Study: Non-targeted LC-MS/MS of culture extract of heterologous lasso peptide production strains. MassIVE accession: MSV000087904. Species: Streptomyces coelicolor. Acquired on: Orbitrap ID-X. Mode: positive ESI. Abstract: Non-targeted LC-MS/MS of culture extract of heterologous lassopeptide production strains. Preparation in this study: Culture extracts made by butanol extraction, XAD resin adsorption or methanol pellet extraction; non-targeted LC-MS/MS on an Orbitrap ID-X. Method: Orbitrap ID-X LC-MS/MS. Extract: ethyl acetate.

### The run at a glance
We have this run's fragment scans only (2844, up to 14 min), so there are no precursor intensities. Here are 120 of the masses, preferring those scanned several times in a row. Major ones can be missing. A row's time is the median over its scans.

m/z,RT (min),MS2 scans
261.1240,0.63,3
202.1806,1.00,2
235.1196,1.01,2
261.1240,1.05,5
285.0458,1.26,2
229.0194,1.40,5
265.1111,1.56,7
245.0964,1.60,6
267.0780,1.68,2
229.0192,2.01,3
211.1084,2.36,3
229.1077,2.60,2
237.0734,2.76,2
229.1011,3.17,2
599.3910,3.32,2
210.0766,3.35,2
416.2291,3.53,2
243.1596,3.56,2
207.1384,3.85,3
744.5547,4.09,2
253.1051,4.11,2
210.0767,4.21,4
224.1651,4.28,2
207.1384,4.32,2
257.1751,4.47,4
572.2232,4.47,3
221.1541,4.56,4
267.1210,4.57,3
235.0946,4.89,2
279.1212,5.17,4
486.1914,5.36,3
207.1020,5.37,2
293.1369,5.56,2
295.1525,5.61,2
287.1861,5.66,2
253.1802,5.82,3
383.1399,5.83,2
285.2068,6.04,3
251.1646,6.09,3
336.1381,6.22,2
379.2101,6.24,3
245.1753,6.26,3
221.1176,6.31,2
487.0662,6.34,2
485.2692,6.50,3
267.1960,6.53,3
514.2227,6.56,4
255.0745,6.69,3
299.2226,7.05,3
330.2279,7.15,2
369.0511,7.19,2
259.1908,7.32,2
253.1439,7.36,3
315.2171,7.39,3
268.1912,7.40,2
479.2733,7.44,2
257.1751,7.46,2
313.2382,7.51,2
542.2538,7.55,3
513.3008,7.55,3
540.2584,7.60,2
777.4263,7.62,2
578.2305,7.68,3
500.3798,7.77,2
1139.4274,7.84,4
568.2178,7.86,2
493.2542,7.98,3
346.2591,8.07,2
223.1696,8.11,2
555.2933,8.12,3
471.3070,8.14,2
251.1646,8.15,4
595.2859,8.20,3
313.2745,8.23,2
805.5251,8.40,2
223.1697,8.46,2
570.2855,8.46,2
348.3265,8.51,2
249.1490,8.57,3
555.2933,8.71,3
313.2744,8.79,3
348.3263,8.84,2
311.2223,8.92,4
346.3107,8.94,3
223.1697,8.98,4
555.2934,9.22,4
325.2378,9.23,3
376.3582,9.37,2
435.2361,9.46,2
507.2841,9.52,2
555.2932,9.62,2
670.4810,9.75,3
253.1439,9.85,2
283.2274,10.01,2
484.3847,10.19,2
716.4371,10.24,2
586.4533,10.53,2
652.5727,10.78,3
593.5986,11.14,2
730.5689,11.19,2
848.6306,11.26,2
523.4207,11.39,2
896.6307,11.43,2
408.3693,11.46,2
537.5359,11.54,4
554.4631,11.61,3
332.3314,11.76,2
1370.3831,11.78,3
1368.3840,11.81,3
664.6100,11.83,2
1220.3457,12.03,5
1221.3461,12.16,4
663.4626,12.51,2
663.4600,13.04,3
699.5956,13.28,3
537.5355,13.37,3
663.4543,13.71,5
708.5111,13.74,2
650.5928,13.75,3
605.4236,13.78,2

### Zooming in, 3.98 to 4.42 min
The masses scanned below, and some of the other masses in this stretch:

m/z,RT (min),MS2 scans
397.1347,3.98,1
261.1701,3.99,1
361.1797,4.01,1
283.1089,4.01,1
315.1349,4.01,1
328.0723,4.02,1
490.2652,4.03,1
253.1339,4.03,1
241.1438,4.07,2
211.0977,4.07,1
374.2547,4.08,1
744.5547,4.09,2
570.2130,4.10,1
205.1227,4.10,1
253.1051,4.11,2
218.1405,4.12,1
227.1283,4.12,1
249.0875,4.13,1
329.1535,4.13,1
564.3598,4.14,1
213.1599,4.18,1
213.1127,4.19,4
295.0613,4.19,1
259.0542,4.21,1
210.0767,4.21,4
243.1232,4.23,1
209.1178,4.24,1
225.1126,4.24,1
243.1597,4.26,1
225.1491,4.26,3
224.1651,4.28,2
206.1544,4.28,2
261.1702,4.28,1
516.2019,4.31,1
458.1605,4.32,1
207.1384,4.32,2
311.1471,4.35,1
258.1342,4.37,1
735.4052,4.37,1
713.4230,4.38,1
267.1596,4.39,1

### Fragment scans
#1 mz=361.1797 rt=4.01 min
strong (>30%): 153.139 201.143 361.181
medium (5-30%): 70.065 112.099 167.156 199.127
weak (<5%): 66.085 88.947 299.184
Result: Low-mass fragments fit 153.139 C9H17N2+, 70.065 C4H8N+. Tentative formulas, best first: C16H29N2O5S+ 0.15. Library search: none.

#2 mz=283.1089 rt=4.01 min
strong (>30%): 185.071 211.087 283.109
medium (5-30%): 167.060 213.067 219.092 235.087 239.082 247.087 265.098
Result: Ion C16H15N2O3+, likely [M+H]+ of C16H14N2O3; structure open. (p = 0.85).
Annotated peaks:
- 167.060 C11H7N2+
- 185.071 C11H9N2O+
- 211.087 C13H11N2O+
- 213.067 C12H9N2O2+
- 219.092 C15H11N2+
- 235.087 C15H11N2O+
- 239.082 C14H11N2O2+
- 247.087 C16H11N2O+
- 265.098 C16H13N2O2+
- 283.109 C16H15N2O3+ (precursor)

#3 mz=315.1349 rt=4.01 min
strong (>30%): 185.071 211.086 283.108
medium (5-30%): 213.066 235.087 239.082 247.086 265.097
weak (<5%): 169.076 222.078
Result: Ion C17H19N2O4+, likely [M+H]+ of C17H18N2O4; structure open. (p = 0.98). Class: Harmala alkaloids.
Ranked candidates for C17H18N2O4 [M+H]+:
- COC(CC(=O)c1nccc2c1[nH]c1ccccc12)C(O)CO (in silico) (0.18)
- something else (0.82)
Annotated peaks:
- 169.076 C11H9N2+
- 185.071 C11H9N2O+
- 211.086 C13H11N2O+
- 213.066 C12H9N2O2+
- 235.087 C15H11N2O+
- 239.082 C14H11N2O2+
- 247.086 C16H11N2O+
- 265.097 C16H13N2O2+
- 283.108 C16H15N2O3+

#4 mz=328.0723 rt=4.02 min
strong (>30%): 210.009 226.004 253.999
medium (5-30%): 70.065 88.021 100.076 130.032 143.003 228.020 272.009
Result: Precursor loses C4H8 to 272.009. Low-mass fragments fit 100.076 C5H10NO+, 70.065 C4H8N+. No formula scored well. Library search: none.

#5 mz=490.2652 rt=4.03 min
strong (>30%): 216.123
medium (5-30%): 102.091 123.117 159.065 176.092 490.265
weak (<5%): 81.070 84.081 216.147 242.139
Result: Tentative formulas, best first: C23H40NO10+ 0.85. Assuming C23H40NO10+: peaks explained: 242.139 C12H20NO4+, 216.123 C10H18NO4+, 176.092 C7H14NO4+, 159.065 C7H11O4+, 123.117 C9H15+. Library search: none.

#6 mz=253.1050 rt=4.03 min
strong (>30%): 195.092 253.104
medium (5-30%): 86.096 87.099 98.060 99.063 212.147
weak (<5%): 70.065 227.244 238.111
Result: Low-mass fragments fit 98.060 C5H8NO+, 86.096 C5H12N+. No formula scored well. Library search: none.

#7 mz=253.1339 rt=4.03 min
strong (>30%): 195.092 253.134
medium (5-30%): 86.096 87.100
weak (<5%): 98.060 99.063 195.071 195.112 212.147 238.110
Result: Ion C16H17N2O+, likely [M+H]+ of C16H16N2O; structure open. (p = 0.91).
Annotated peaks:
- 98.060 C5H8NO+
- 195.092 C13H11N2+
- 253.134 C16H17N2O+ (precursor)

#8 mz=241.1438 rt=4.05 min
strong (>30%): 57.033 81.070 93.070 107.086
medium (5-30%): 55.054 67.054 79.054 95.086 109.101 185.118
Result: Ion C13H21O4+, likely [M+H]+ of C13H20O4; structure open. (p = 0.95).
Annotated peaks:
- 55.054 C4H7+
- 57.033 C3H5O+
- 67.054 C5H7+
- 79.054 C6H7+
- 81.070 C6H9+
- 93.070 C7H9+
- 95.086 C7H11+
- 107.086 C8H11+
- 109.101 C8H13+
- 185.118 C10H17O3+

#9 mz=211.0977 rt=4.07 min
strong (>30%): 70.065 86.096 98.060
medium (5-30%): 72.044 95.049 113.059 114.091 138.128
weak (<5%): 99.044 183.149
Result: Low-mass fragments fit 113.059 C6H9O2+, 95.049 C6H7O+, 70.065 C4H8N+. No formula scored well. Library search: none.

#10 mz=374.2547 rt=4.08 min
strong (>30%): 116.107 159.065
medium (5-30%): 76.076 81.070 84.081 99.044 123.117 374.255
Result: Ion formula probably C19H36NO6+. (p = 0.51).
Annotated peaks:
- 76.076 C3H10NO+
- 81.070 C6H9+
- 84.081 C5H10N+
- 99.044 C5H7O2+
- 116.107 C6H14NO+
- 123.117 C9H15+
- 159.065 C7H11O4+
- 374.255 C19H36NO6+ (precursor)

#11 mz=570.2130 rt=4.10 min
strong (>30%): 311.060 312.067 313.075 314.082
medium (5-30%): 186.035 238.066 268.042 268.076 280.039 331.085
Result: Tentative formulas, best first: C25H36N3O10S+ 0.14. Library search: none.

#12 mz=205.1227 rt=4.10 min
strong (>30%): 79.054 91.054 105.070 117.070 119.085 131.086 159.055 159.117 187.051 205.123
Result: Precursor loses CH2O2 to 159.117. Low-mass fragments fit 159.117 C12H15+, 131.086 C10H11+, 119.085 C9H11+, 117.070 C9H9+, 105.070 C8H9+, 91.054 C7H7+, 79.054 C6H7+. No formula scored well. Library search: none.

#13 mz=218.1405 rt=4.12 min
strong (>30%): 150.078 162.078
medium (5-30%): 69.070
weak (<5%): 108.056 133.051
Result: Ion C11H16N5+, likely [M+H]+ of C11H15N5; structure open. (p = 0.97).
Ranked candidates for C11H15N5 [M+H]+:
- 9-methyl-N-(3-methylbut-2-enyl)purin-6-amine, CC(C)=CCNc1ncnc2c1ncn2C (0.50)
- CC(C)=CCNc1ncnc2c1cnn2C (0.07)
- 7-methyl-N-(3-methylbut-2-enyl)purin-6-amine, CC(C)=CCNc1ncnc2ncn(C)c12 (0.07)
- something else (0.36)
Annotated peaks:
- 69.070 C5H9+
- 133.051 C6H5N4+
- 150.078 C6H8N5+
- 162.078 C7H8N5+

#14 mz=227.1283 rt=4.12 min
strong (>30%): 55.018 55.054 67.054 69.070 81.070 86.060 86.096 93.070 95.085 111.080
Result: Precursor loses C5H8O4 to 95.085, C6H10O4 to 81.070. Low-mass fragments fit 111.080 C7H11O+, 95.085 C7H11+, 93.070 C7H9+, 86.096 C5H12N+, 81.070 C6H9+, 69.070 C5H9+, 67.054 C5H7+, 55.054 C4H7+, 55.018 C3H3O+. No formula scored well. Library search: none.

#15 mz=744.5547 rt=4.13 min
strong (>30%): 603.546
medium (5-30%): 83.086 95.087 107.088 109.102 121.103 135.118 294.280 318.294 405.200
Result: The ion is C41H79NO8P+. (p = 0.97). Class: Glycerophospholipids.
Annotated peaks:
- 109.102 C8H13+
- 294.280 C19H36NO+
- 603.546 C36H76O4P+

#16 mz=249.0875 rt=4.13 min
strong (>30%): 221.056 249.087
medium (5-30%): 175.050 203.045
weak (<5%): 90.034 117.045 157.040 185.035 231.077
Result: Ion C12H13N2O4+, likely [M+H]+ of C12H12N2O4; structure open. (p = 0.97).
Ranked candidates for C12H12N2O4 [M+H]+:
- Hydroxynalidixic acid, CCn1cc(C(=O)O)c(=O)c2ccc(CO)nc21 (0.10)
- CCn1cc(C(=O)O)c(=O)c2cc(O)c(C)nc21 (0.04)
- something else (0.86)
Annotated peaks:
- 157.040 C9H5N2O+
- 175.050 C9H7N2O2+
- 203.045 C10H7N2O3+
- 221.056 C10H9N2O4+
- 249.087 C12H13N2O4+ (precursor)

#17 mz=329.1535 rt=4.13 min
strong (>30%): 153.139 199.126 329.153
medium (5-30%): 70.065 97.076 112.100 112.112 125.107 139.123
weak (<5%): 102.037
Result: Tentative formulas, best first: C15H25N2O4S+ 0.74. The first would be C15H24N2O4S as [M+H]+. Assuming C15H25N2O4S+: fragment formulas: 199.126 C10H19N2S+, 153.139 C9H17N2+, 139.123 C8H15N2+, 125.107 C7H13N2+, 112.112 C7H14N+, 102.037 C4H8NS+, 97.076 C5H9N2+, 70.065 C4H8N+. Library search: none.

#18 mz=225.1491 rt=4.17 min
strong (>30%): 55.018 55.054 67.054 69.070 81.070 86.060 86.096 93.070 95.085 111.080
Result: Low-mass fragments fit 111.080 C7H11O+, 95.085 C7H11+, 93.070 C7H9+, 86.096 C5H12N+, 81.070 C6H9+, 69.070 C5H9+, 67.054 C5H7+, 55.054 C4H7+, 55.018 C3H3O+. No formula scored well. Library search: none.

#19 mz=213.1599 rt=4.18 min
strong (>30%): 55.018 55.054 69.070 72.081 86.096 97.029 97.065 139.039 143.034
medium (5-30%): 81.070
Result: Ion C11H21N2O2+, likely [M+H]+ of C11H20N2O2; structure open. (p = 0.98). Class: Carboxylic acids and derivatives.
Annotated peaks:
- 55.018 C3H3O+
- 55.054 C4H7+
- 69.070 C5H9+
- 72.081 C4H10N+
- 81.070 C6H9+
- 86.096 C5H12N+
- 97.029 C5H5O2+
- 97.065 C6H9O+

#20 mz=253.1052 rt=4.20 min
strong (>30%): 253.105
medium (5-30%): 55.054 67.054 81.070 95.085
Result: Ion formula probably C11H18NaO5+. This spectrum alone may not be enough to confirm it. (p = 0.59).
Annotated peaks:
- 55.054 C4H7+
- 67.054 C5H7+
- 81.070 C6H9+
- 95.085 C7H11+
- 253.105 C11H18NaO5+ (precursor)

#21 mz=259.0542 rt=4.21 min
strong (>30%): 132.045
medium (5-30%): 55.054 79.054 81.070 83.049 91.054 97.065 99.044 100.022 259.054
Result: Ion formula probably C13H11N2O2S+. (p = 0.67).
Annotated peaks:
- 79.054 C6H7+
- 83.049 C5H7O+
- 91.054 C7H7+
- 99.044 C5H7O2+
- 100.022 C4H6NS+
- 132.045 C8H6NO+
- 259.054 C13H11N2O2S+ (precursor)

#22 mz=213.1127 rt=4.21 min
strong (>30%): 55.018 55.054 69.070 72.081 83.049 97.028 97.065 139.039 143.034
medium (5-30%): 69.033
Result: Low-mass fragments fit 143.034 C6H7O4+, 139.039 C7H7O3+, 97.065 C6H9O+, 97.028 C5H5O2+, 83.049 C5H7O+, 72.081 C4H10N+, 69.070 C5H9+, 69.033 C4H5O+, 55.054 C4H7+, 55.018 C3H3O+. No formula scored well. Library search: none.

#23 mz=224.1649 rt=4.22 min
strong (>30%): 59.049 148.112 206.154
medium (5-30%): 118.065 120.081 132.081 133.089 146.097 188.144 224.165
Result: The ion is C13H22NO2+. (p = 1.00).
Annotated peaks:
- 59.049 C3H7O+
- 118.065 C8H8N+
- 120.081 C8H10N+
- 146.097 C10H12N+
- 148.112 C10H14N+
- 188.144 C13H18N+
- 206.154 C13H20NO+
- 224.165 C13H22NO2+ (precursor)

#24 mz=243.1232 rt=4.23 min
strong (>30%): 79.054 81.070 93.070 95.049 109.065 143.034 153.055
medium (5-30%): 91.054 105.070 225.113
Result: Ion C12H19O5+, likely [M+H]+ of C12H18O5; structure open. (p = 0.81).
Annotated peaks:
- 79.054 C6H7+
- 81.070 C6H9+
- 91.054 C7H7+
- 93.070 C7H9+
- 95.049 C6H7O+
- 105.070 C8H9+
- 109.065 C7H9O+
- 143.034 C6H7O4+
- 153.055 C8H9O3+
- 225.113 C12H17O4+

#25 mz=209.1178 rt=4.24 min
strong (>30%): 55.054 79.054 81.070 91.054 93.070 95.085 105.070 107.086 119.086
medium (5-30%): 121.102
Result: Low-mass fragments fit 121.102 C9H13+, 119.086 C9H11+, 107.086 C8H11+, 105.070 C8H9+, 95.085 C7H11+, 93.070 C7H9+, 91.054 C7H7+, 81.070 C6H9+, 79.054 C6H7+, 55.054 C4H7+. No formula scored well. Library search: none.

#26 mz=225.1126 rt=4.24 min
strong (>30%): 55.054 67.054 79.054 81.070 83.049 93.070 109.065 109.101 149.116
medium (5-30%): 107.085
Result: Comes out with scan 24, and the two masses fit one molecule, C12H18O5, as [M+H]+ there and [M+H-H2O]+ here. The ion is then C12H17O4+.
Annotated peaks:
- 55.054 C4H7+
- 67.054 C5H7+
- 79.054 C6H7+
- 81.070 C6H9+
- 83.049 C5H7O+
- 93.070 C7H9+
- 107.085 C8H11+
- 109.065 C7H9O+
- 109.101 C8H13+

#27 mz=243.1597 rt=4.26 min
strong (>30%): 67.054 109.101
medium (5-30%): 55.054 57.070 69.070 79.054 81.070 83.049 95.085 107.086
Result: Ion C13H23O4+, likely [M+H]+ of C13H22O4; structure open. (p = 0.95).
Annotated peaks:
- 55.054 C4H7+
- 57.070 C4H9+
- 67.054 C5H7+
- 69.070 C5H9+
- 79.054 C6H7+
- 81.070 C6H9+
- 83.049 C5H7O+
- 95.085 C7H11+
- 107.086 C8H11+
- 109.101 C8H13+

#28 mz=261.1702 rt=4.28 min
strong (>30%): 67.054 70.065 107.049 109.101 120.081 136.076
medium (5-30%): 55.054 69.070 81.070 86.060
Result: Low-mass fragments fit 136.076 C8H10NO+, 120.081 C8H10N+, 109.101 C8H13+, 86.060 C4H8NO+, 81.070 C6H9+, 70.065 C4H8N+, 69.070 C5H9+, 67.054 C5H7+, 55.054 C4H7+. No formula scored well. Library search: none.

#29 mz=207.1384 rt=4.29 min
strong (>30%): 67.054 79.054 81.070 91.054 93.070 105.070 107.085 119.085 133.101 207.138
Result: Comes out with scan 27, and together they fit one molecule, C13H22O4, as [M+H]+ there and [M+H-2H2O]+ here. The ion is then C13H19O2+.
Annotated peaks:
- 67.054 C5H7+
- 79.054 C6H7+
- 81.070 C6H9+
- 91.054 C7H7+
- 93.070 C7H9+
- 105.070 C8H9+
- 107.085 C8H11+
- 119.085 C9H11+
- 133.101 C10H13+
- 207.138 C13H19O2+ (precursor)

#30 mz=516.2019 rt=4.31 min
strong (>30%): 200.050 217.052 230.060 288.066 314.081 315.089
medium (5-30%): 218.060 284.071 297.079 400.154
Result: Tentative formulas, best first: C22H34N3O9S+ 0.18. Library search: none.

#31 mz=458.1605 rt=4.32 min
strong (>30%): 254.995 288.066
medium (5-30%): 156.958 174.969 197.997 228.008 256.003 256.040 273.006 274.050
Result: Tentative formulas, best first: C19H28N3O8S+ 0.29. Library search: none.

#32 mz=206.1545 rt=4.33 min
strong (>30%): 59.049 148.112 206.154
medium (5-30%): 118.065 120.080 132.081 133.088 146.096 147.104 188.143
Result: The ion is C13H20NO+. (p = 1.00).
Annotated peaks:
- 59.049 C3H7O+
- 118.065 C8H8N+
- 120.080 C8H10N+
- 132.081 C9H10N+
- 146.096 C10H12N+
- 148.112 C10H14N+
- 188.143 C13H18N+
- 206.154 C13H20NO+ (precursor)

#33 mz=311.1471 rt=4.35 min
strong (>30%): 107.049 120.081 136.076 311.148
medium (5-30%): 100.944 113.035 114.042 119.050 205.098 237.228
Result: Low-mass fragments fit 136.076 C8H10NO+, 120.081 C8H10N+, 113.035 C4H5N2O2+, 107.049 C7H7O+. Tentative formulas, best first: C12H19N6O4+ 0.35. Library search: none.

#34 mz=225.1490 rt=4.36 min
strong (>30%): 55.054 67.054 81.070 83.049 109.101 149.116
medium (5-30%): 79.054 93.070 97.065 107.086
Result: The ion is C13H21O3+. (p = 1.00).
Annotated peaks:
- 55.054 C4H7+
- 67.054 C5H7+
- 79.054 C6H7+
- 81.070 C6H9+
- 83.049 C5H7O+
- 93.070 C7H9+
- 97.065 C6H9O+
- 107.086 C8H11+
- 109.101 C8H13+

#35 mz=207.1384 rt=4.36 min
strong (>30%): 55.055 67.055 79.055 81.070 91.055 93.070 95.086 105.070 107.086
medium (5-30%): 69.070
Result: Elutes with scan 27, and the two masses fit one molecule, C13H22O4, as [M+H]+ there and [M+H-2H2O]+ here. From this scan alone: Low-mass fragments fit 95.086 C7H11+, 93.070 C7H9+, 91.055 C7H7+, 81.070 C6H9+, 79.055 C6H7+, 69.070 C5H9+, 67.055 C5H7+, 55.055 C4H7+. No formula scored well. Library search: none.

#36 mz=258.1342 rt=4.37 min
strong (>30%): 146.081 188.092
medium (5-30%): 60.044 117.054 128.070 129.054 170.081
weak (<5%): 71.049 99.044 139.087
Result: The ion is C12H20NO5+. (p = 0.98). Class: Carboxylic acids and derivatives.
Annotated peaks:
- 60.044 C2H6NO+
- 117.054 C5H9O3+
- 128.070 C6H10NO2+
- 129.054 C6H9O3+
- 146.081 C6H12NO3+
- 170.081 C8H12NO3+
- 188.092 C8H14NO4+

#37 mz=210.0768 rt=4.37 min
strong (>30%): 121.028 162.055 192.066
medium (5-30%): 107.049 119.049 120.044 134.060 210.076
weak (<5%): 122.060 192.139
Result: Ion C10H12NO4+, likely [M+H]+ of C10H11NO4; structure open. (p = 0.91).
Ranked candidates for C10H11NO4 [M+H]+:
- Oc1ccccc1C1=NC(C(O)O)CO1 (in silico) (0.09)
- 5-amino-1-(furan-2-yl)-6-hydroxyhex-1-ene-3,4-dione, NC(CO)C(=O)C(=O)C=Cc1ccco1 (0.03)
- something else (0.88)
Annotated peaks:
- 107.049 C7H7O+
- 119.049 C8H7O+
- 120.044 C7H6NO+
- 121.028 C7H5O2+
- 134.060 C8H8NO+
- 162.055 C9H8NO2+
- 192.066 C10H10NO3+
- 210.076 C10H12NO4+ (precursor)

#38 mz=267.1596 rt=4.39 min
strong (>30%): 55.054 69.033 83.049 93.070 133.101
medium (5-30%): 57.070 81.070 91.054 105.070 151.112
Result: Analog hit: Jasmonic acid | CCC=CCC1C(=O)CCC1CC(=O)O | [M+H]+ | delta +56.0262 | +C3H4O. Likely C15H22O4, observed as [M+H]+. The formula is firmer than the structure.
Annotated peaks:
- 55.054 C4H7+
- 57.070 C4H9+
- 69.033 C4H5O+
- 81.070 C6H9+
- 83.049 C5H7O+
- 91.054 C7H7+
- 93.070 C7H9+
- 105.070 C8H9+
- 133.101 C10H13+
- 151.112 C10H15O+

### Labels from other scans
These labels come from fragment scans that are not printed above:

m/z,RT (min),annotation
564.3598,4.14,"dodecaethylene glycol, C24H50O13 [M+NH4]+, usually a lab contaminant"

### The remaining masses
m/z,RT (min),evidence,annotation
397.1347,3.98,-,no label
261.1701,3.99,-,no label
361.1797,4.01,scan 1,no label
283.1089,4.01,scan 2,probably C16H14N2O3 [M+H]+
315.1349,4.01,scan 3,probably C17H18N2O4 [M+H]+
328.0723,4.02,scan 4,no label
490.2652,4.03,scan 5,no label
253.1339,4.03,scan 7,probably C16H16N2O [M+H]+
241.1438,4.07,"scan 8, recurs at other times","probably C13H20O4 [M+H]+ (perhaps background, or a peak's tail)"
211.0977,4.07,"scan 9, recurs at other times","no label (perhaps background, or a peak's tail)"
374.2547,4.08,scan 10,tentatively C19H36NO6+
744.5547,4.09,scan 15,C41H79NO8P+
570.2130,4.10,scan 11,no label
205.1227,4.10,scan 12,no label
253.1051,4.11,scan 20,tentatively C11H18NaO5+
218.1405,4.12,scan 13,probably C11H15N5 [M+H]+
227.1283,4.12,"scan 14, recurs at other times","no label (perhaps background, or a peak's tail)"
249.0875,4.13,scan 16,probably C12H12N2O4 [M+H]+
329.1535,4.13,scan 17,no label
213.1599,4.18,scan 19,probably C11H20N2O2 [M+H]+
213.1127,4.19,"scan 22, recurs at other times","no label (perhaps background, or a peak's tail)"
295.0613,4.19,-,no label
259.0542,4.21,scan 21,tentatively C13H11N2O2S+
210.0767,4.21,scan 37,probably C10H11NO4 [M+H]+
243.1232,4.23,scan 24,probably C12H18O5 [M+H]+
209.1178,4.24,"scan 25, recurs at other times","no label (perhaps background, or a peak's tail)"
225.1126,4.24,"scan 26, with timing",probably [M+H-H2O]+ of the molecule that gives 243.1232 (C12H18O5)
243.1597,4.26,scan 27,probably C13H22O4 [M+H]+
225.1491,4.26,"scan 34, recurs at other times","C13H21O3+ (perhaps background, or a peak's tail)"
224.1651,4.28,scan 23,C13H22NO2+
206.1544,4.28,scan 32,C13H20NO+
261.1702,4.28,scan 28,no label
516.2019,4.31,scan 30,no label
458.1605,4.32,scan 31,no label
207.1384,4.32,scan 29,C13H19O2+
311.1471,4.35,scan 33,no label
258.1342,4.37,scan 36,C12H20NO5+
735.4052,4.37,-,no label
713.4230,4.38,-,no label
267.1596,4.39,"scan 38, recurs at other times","probably C15H22O4 [M+H]+ (perhaps background, or a peak's tail)"

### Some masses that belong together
- At 4.23 min, 2 masses probably come from one molecule, C12H18O5: 243.1232 [M+H]+ and 225.1126 [M+H-H2O]+.